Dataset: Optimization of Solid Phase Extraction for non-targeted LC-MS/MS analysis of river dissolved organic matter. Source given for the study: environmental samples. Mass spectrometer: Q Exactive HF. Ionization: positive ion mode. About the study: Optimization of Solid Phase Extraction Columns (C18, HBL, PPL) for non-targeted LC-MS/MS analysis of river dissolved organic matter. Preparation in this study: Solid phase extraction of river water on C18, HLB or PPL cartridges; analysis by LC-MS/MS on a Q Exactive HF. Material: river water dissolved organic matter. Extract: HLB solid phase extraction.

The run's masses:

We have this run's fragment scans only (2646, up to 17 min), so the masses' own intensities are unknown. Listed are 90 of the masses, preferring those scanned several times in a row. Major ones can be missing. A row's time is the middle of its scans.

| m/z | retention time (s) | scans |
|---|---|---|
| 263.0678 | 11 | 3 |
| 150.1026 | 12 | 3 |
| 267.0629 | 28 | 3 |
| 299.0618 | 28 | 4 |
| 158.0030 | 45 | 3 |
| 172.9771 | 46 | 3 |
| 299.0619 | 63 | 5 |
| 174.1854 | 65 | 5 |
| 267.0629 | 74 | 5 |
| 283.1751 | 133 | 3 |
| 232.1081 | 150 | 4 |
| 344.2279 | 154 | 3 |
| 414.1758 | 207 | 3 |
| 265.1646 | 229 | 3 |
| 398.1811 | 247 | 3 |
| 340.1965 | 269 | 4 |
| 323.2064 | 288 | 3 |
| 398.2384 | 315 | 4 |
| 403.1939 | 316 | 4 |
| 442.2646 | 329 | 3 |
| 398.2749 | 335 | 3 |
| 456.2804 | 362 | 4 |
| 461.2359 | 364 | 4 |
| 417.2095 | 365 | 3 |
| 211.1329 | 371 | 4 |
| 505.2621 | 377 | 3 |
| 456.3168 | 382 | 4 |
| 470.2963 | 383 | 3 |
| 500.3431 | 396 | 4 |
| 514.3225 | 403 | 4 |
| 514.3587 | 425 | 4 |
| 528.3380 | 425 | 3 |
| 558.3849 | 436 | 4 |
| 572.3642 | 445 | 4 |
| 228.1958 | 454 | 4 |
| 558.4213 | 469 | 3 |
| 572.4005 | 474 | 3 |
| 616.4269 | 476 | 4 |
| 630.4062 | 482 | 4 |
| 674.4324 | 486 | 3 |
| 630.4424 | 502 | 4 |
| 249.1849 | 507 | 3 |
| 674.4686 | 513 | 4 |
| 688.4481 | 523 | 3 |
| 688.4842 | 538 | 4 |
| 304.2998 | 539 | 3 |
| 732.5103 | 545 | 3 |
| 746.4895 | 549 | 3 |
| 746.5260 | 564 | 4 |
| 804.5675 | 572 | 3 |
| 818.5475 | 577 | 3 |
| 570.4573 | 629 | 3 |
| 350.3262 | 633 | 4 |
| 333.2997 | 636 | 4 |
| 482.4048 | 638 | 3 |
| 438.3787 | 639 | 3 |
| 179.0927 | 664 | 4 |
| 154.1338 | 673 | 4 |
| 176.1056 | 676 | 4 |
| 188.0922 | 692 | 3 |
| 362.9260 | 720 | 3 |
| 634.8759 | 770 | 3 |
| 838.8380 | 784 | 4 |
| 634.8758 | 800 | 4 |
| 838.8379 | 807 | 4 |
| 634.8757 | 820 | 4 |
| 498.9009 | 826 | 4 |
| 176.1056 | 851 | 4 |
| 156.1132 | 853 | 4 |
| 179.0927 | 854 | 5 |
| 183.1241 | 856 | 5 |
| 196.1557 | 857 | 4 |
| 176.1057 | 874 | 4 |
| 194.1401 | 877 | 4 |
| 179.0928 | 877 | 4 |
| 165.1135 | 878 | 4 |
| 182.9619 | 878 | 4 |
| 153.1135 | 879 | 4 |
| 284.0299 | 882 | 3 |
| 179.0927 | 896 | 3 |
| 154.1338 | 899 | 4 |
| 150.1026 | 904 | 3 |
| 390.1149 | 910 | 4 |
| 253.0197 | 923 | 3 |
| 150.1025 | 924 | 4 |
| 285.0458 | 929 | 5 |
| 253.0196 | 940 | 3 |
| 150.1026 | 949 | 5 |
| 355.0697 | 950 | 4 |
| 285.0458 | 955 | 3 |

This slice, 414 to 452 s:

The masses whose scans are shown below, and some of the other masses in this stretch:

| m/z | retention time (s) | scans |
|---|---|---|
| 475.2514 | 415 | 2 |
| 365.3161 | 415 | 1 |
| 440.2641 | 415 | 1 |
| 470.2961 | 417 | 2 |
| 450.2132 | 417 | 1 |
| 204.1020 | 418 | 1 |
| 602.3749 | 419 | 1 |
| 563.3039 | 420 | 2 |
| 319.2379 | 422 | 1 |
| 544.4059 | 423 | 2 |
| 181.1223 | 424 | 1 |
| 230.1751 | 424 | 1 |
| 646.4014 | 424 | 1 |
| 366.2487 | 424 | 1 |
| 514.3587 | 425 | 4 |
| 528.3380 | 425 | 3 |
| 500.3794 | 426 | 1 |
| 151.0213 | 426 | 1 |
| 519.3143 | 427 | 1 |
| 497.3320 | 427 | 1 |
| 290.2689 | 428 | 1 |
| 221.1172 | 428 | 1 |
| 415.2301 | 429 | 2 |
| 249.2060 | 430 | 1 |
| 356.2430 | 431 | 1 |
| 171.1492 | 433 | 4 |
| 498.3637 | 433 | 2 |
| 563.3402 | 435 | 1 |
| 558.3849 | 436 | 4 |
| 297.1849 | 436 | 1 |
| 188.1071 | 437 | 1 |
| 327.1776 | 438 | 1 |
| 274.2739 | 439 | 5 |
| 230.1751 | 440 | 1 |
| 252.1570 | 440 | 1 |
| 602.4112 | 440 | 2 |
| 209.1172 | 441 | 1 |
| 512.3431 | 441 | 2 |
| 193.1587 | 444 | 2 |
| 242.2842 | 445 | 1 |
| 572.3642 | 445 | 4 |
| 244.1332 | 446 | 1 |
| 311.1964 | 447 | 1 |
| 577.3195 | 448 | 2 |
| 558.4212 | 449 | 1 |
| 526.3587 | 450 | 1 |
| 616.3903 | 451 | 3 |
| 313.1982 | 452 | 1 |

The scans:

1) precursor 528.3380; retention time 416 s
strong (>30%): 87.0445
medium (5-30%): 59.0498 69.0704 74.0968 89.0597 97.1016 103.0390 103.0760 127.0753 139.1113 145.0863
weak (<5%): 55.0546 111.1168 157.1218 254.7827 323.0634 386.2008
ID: Likely formula C24H46O11 ([M+NH4]+, ion C24H50NO11+). Confidence 0.82.
Chance of each structure for C24H46O11 [M+NH4]+:
- CC(C)(C)OC(=O)COCCOCCOCCOCCOCCOCCOCC(=O)OC(C)(C)C: 26%
- something else: 74%
Peak formulas, by exact mass:
- 55.0546: C4H7+
- 59.0498: C3H7O+
- 69.0704: C5H9+
- 87.0445: C4H7O2+
- 89.0597: C4H9O2+
- 97.1016: C7H13+
- 103.0390: C4H7O3+
- 103.0760: C5H11O2+
- 111.1168: C8H15+
- 127.0753: C7H11O2+
- 139.1113: C9H15O+
- 145.0863: C7H13O3+
- 157.1218: C9H17O2+

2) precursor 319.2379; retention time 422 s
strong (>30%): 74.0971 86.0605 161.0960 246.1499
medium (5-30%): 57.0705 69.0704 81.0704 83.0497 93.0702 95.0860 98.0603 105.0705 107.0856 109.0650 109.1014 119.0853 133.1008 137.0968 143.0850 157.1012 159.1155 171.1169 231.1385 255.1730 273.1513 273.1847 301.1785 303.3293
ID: Best ion formula, uncertain: C19H31N2O2+. Confidence 0.58.
Chance of each structure for C19H30N2O2 [M+H]+:
- CC12CCC3C(CCC4CC(=NO)CCC43C)C1CCC2=NO: 14%
- something else: 86%
Peak formulas, by exact mass:
- 57.0705: C4H9+
- 69.0704: C5H9+
- 74.0971: C4H12N+
- 81.0704: C6H9+
- 83.0497: C5H7O+
- 86.0605: C4H8NO+
- 93.0702: C7H9+
- 95.0860: C7H11+
- 98.0603: C5H8NO+
- 105.0705: C8H9+
- 107.0856: C8H11+
- 109.0650: C7H9O+
- 109.1014: C8H13+
- 119.0853: C9H11+
- 133.1008: C10H13+
- 137.0968: C9H13O+
- 143.0850: C11H11+
- 157.1012: C12H13+
- 161.0960: C11H13O+
- 171.1169: C13H15+
- 231.1385: C15H19O2+
- 246.1499: C15H20NO2+
- 273.1847: C18H25O2+

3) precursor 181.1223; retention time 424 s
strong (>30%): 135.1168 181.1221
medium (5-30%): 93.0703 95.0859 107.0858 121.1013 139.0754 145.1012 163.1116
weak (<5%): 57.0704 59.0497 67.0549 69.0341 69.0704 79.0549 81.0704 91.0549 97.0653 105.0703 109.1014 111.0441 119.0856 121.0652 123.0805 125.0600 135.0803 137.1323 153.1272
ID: [M+H]+, C11H16O2, CC1(C)CCCC2(C)OC(=O)C=C12, Dihydroactinidiolide [level 2].
Peak formulas, by exact mass:
- 57.0704: C4H9+
- 59.0497: C3H7O+
- 67.0549: C5H7+
- 69.0341: C4H5O+
- 69.0704: C5H9+
- 79.0549: C6H7+
- 81.0704: C6H9+
- 91.0549: C7H7+
- 93.0703: C7H9+
- 95.0859: C7H11+
- 97.0653: C6H9O+
- 105.0703: C8H9+
- 107.0858: C8H11+
- 109.1014: C8H13+
- 111.0441: C6H7O2+
- 119.0856: C9H11+
- 121.0652: C8H9O+
- 121.1013: C9H13+
- 123.0805: C8H11O+
- 125.0600: C7H9O2+
- 135.1168: C10H15+
- 137.1323: C10H17+
- 139.0754: C8H11O2+
- 145.1012: C11H13+
- 153.1272: C10H17O+
- 163.1116: C11H15O+
- 181.1221: C11H17O2+ precursor

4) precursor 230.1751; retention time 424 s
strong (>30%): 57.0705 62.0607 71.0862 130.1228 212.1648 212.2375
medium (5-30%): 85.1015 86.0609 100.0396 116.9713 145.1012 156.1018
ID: Tentatively Icaridin, CCC(C)OC(=O)N1CCCCC1CCO (C12H23NO3, [M+H]+). Confidence 0.70. Class: Piperidines.
Chance of each structure for C12H23NO3 [M+H]+:
- Icaridin, CCC(C)OC(=O)N1CCCCC1CCO: 70%
- something else: 30%
Peak formulas, by exact mass:
- 57.0705: C4H9+
- 62.0607: C2H8NO+
- 71.0862: C5H11+
- 85.1015: C6H13+
- 86.0609: C4H8NO+
- 100.0396: C4H6NO2+
- 130.1228: C7H16NO+
- 145.1012: C11H13+
- 156.1018: C8H14NO2+
- 212.1648: C12H22NO2+

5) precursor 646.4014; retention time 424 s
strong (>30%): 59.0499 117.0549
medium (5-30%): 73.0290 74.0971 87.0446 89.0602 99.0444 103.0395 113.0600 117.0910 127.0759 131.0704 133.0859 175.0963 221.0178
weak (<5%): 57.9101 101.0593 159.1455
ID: Likely formula C29H56O14 ([M+NH4]+, ion C29H60NO14+). Confidence 0.98. Class: Carboxylic acids and derivatives.
Chance of each structure for C29H56O14 [M+NH4]+:
- COC(=O)CCOCCOCCOCCOCCOCCOCCOCCOCCOCCOCCC(=O)OC(C)(C)C: 35%
- CCOC(=O)CCOCCOCCOCCOCCOCCOCCOCCOCCOCCOCC(=O)OC(C)(C)C: 5%
- COC(=O)CCOCCOCCOCCOCCOCCOCCOCCOCCOCCOCCOC1CCCCO1: 3%
- something else: 57%
Peak formulas, by exact mass:
- 59.0499: C3H7O+
- 73.0290: C3H5O2+
- 87.0446: C4H7O2+
- 89.0602: C4H9O2+
- 99.0444: C5H7O2+
- 101.0593: C5H9O2+
- 103.0395: C4H7O3+
- 113.0600: C6H9O2+
- 117.0549: C5H9O3+
- 117.0910: C6H13O2+
- 127.0759: C7H11O2+
- 131.0704: C6H11O3+
- 133.0859: C6H13O3+
- 175.0963: C8H15O4+

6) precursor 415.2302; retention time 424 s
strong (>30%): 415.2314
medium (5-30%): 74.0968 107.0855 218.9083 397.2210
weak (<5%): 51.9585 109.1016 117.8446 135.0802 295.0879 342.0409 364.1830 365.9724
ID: Precursor loses H2O to 397.2210. Fragments with one fitting formula: 135.0802 C9H11O+, 109.1016 C8H13+, 107.0855 C8H11+, 74.0968 C4H12N+. No confident formula. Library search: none.

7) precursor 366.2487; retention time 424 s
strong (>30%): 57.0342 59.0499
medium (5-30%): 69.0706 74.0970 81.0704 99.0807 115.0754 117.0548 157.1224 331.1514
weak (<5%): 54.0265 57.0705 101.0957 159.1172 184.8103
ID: Composition C17H36NO7+; not identified further. Confidence 0.98.
Peak formulas, by exact mass:
- 57.0342: C3H5O+
- 57.0705: C4H9+
- 59.0499: C3H7O+
- 69.0706: C5H9+
- 81.0704: C6H9+
- 99.0807: C6H11O+
- 101.0957: C6H13O+
- 115.0754: C6H11O2+
- 117.0548: C5H9O3+
- 157.1224: C9H17O2+
- 159.1172: C12H15+

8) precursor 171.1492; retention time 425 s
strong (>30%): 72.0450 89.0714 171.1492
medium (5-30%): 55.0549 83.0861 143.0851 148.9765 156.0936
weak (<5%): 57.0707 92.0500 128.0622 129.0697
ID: Likely formula C9H18N2O ([M+H]+, ion C9H19N2O+). Confidence 0.89.
Chance of each structure for C9H18N2O [M+H]+:
- 3-Cyclohexyl-1,1-dimethylurea, CN(C)C(=O)NC1CCCCC1: 24%
- something else: 76%
Peak formulas, by exact mass:
- 55.0549: C4H7+
- 72.0450: C3H6NO+
- 83.0861: C6H11+
- 89.0714: C3H9N2O+
- 171.1492: C9H19N2O+ precursor

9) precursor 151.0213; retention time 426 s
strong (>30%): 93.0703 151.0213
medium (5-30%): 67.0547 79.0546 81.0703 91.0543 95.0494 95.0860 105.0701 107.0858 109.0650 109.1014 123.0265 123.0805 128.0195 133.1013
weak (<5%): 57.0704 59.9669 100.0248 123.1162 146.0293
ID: Best ion formula, uncertain: C8H7OS+.

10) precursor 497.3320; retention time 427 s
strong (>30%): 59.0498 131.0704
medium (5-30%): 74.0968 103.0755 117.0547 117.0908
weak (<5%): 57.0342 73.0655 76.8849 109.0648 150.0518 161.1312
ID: Composition C24H49O10+; not identified further. Confidence 0.97.
Peak formulas, by exact mass:
- 59.0498: C3H7O+
- 103.0755: C5H11O2+
- 117.0547: C5H9O3+
- 117.0908: C6H13O2+
- 131.0704: C6H11O3+

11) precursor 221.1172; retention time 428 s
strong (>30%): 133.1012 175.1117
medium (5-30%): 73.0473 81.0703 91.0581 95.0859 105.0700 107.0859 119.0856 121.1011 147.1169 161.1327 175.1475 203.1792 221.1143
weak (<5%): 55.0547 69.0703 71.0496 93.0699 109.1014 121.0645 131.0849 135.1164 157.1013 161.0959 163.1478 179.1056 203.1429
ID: Likely formula C13H16O3 ([M+H]+, ion C13H17O3+). Confidence 0.95.
Chance of each structure for C13H16O3 [M+H]+:
- 1-Oxo-ibuprofen, CC(C)C(=O)c1ccc(C(C)C(=O)O)cc1: 6%
- 2-oxo-3-(4-propylphenyl)butanoic acid, CCCc1ccc(C(C)C(=O)C(=O)O)cc1: 5%
- something else: 89%
Peak formulas, by exact mass:
- 71.0496: C4H7O+
- 81.0703: C6H9+
- 93.0699: C7H9+
- 95.0859: C7H11+
- 105.0700: C8H9+
- 107.0859: C8H11+
- 119.0856: C9H11+
- 121.1011: C9H13+
- 133.1012: C10H13+
- 147.1169: C11H15+
- 175.1117: C12H15O+

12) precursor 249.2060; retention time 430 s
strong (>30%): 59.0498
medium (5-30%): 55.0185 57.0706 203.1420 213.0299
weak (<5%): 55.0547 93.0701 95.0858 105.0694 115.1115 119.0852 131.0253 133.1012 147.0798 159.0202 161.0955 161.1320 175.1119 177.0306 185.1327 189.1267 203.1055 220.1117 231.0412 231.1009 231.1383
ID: Likely formula C13H28O4 ([M+H]+, ion C13H29O4+). Confidence 0.96.
Peak formulas, by exact mass:
- 55.0185: C3H3O+
- 57.0706: C4H9+
- 59.0498: C3H7O+

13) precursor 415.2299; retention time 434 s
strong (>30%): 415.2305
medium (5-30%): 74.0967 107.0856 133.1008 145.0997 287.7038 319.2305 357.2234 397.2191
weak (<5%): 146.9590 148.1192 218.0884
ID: Precursor loses H2O to 397.2191. Fragments with one fitting formula: 107.0856 C8H11+, 74.0967 C4H12N+. No confident formula. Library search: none.

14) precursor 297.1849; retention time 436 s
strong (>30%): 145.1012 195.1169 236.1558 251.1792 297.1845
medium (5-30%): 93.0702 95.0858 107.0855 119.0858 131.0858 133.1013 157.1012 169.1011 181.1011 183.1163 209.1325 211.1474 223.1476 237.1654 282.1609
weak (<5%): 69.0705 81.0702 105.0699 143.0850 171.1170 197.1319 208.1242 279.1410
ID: Composition C20H25O2+; not identified further. Confidence 1.00. Class: Prenol lipids.
Peak formulas, by exact mass:
- 81.0702: C6H9+
- 93.0702: C7H9+
- 95.0858: C7H11+
- 105.0699: C8H9+
- 107.0855: C8H11+
- 119.0858: C9H11+
- 131.0858: C10H11+
- 133.1013: C10H13+
- 145.1012: C11H13+
- 157.1012: C12H13+
- 169.1011: C13H13+
- 171.1170: C13H15+
- 181.1011: C14H13+
- 183.1163: C14H15+
- 195.1169: C15H15+
- 209.1325: C16H17+
- 211.1474: C16H19+
- 223.1476: C17H19+
- 236.1558: C18H20+•
- 251.1792: C19H23+
- 282.1609: C19H22O2+•
- 297.1845: C20H25O2+ precursor

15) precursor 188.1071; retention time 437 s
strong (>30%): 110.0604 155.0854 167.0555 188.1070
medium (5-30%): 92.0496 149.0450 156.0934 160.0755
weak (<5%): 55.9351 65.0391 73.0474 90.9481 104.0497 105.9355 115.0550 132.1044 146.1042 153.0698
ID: Likely formula C12H13NO ([M+H]+, ion C12H14NO+).

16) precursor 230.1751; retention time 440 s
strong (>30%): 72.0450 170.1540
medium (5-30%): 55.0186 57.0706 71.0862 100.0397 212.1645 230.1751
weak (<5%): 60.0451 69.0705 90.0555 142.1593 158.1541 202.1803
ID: Likely formula C12H23NO3 ([M+H]+, ion C12H24NO3+). Confidence 0.96.
Peak formulas, by exact mass:
- 55.0186: C3H3O+
- 57.0706: C4H9+
- 69.0705: C5H9+
- 71.0862: C5H11+
- 72.0450: C3H6NO+
- 100.0397: C4H6NO2+
- 170.1540: C10H20NO+
- 212.1645: C12H22NO2+
- 230.1751: C12H24NO3+ precursor

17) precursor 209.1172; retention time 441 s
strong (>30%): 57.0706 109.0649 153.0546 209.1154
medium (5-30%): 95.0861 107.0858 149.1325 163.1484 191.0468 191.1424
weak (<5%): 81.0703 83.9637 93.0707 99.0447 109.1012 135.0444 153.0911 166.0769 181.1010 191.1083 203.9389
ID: Likely formula C12H16O3 ([M+H]+, ion C12H17O3+). Confidence 0.98. Class: Benzene and substituted derivatives.
Peak formulas, by exact mass:
- 57.0706: C4H9+
- 93.0707: C7H9+
- 95.0861: C7H11+
- 107.0858: C8H11+
- 109.0649: C7H9O+
- 153.0546: C8H9O3+
- 209.1154: C12H17O3+ precursor

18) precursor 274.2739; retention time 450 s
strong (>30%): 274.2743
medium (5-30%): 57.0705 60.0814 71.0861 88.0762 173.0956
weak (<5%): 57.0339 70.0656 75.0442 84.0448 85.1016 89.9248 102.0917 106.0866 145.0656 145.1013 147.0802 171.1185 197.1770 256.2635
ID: Composition C16H36NO2+; not identified further. Confidence 1.00.
Peak formulas, by exact mass:
- 57.0339: C3H5O+
- 57.0705: C4H9+
- 60.0814: C3H10N+
- 70.0656: C4H8N+
- 71.0861: C5H11+
- 75.0442: C3H7O2+
- 85.1016: C6H13+
- 88.0762: C4H10NO+
- 102.0917: C5H12NO+
- 106.0866: C4H12NO2+
- 256.2635: C16H34NO+
- 274.2743: C16H36NO2+ precursor

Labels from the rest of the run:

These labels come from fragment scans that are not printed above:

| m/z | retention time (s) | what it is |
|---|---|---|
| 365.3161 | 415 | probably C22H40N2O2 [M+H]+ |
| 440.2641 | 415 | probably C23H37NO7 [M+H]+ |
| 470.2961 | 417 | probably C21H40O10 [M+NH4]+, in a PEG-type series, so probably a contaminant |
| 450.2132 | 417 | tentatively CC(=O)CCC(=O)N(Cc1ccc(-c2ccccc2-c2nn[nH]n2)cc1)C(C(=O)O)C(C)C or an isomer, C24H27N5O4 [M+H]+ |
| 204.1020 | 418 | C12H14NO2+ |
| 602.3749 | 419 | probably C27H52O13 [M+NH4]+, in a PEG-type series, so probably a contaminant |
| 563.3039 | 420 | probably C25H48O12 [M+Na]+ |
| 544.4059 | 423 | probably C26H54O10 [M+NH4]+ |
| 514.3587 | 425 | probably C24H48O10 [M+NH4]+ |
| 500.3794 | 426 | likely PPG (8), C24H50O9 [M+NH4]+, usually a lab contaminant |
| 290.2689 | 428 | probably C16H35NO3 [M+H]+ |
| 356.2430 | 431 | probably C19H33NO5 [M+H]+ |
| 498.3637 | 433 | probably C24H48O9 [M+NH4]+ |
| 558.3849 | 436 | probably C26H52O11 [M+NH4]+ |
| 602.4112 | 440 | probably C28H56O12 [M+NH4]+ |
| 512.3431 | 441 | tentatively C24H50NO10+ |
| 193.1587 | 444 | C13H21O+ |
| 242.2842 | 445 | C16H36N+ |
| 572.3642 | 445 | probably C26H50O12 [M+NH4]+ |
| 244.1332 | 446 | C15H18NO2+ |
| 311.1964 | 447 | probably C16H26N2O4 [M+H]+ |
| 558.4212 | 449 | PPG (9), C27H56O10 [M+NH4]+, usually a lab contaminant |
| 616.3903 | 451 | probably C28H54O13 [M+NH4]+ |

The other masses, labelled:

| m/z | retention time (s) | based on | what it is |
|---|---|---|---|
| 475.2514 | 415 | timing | probably [M+Na]+ of the molecule that gives 470.2961 (C21H40O10), in a PEG-type series, so probably a contaminant |
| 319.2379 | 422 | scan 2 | tentatively C19H31N2O2+ |
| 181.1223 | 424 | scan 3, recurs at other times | putatively Dihydroactinidiolide, C11H16O2 [M+H]+ (perhaps background, or a peak's tail) |
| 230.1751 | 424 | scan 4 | tentatively Icaridin, C12H23NO3 [M+H]+ |
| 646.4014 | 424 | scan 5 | probably C29H56O14 [M+NH4]+, in a PEG-type series, so probably a contaminant |
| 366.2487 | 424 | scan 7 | C17H36NO7+ |
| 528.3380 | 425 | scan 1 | probably C24H46O11 [M+NH4]+ |
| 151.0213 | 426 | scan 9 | tentatively C8H7OS+ |
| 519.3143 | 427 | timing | probably [M+Na]+ of the molecule that gives 514.3587 (C24H48O10) |
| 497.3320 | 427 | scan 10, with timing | probably [M+H]+ of the molecule that gives 514.3587 (C24H48O10) |
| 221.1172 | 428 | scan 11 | probably C13H16O3 [M+H]+ |
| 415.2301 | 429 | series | likely a PEG-type polymer or detergent, one of a series 44.026 Da apart in neutral mass |
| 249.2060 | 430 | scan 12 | probably C13H28O4 [M+H]+ |
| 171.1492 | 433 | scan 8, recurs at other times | probably C9H18N2O [M+H]+ (perhaps background, or a peak's tail) |
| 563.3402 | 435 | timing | probably [M+Na]+ of the molecule that gives 558.3849 (C26H52O11) |
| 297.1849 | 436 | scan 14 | C20H25O2+ |
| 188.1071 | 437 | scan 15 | probably C12H13NO [M+H]+ |
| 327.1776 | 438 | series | likely a PEG-type polymer or detergent, one of a series 44.026 Da apart in neutral mass |
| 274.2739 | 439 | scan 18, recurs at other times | C16H36NO2+ (perhaps background, or a peak's tail) |
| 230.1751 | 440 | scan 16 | probably C12H23NO3 [M+H]+ |
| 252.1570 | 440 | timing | probably [M+Na]+ of the molecule that gives 230.1751 (C12H23NO3) |
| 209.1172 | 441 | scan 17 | probably C12H16O3 [M+H]+ |
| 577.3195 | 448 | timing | probably [M+Na]+ of the molecule that gives 572.3642 (C26H50O12) |
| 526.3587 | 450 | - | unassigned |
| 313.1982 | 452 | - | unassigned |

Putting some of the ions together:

- At 417 s, 2 masses probably come from one molecule, C21H40O10, in a PEG-type series, so probably a contaminant: 470.2961 [M+NH4]+ and 475.2514 [M+Na]+.
- At 425 s, 3 masses probably come from one molecule, C24H48O10: 514.3587 [M+NH4]+, 497.3320 [M+H]+ and 519.3143 [M+Na]+.
- At 436 s, 2 masses probably come from one molecule, C26H52O11: 558.3849 [M+NH4]+ and 563.3402 [M+Na]+.
- At 440 s, 2 masses probably come from one molecule, C12H23NO3: 230.1751 [M+H]+ and 252.1570 [M+Na]+.
- At 445 s, 2 masses probably come from one molecule, C26H50O12: 572.3642 [M+NH4]+ and 577.3195 [M+Na]+.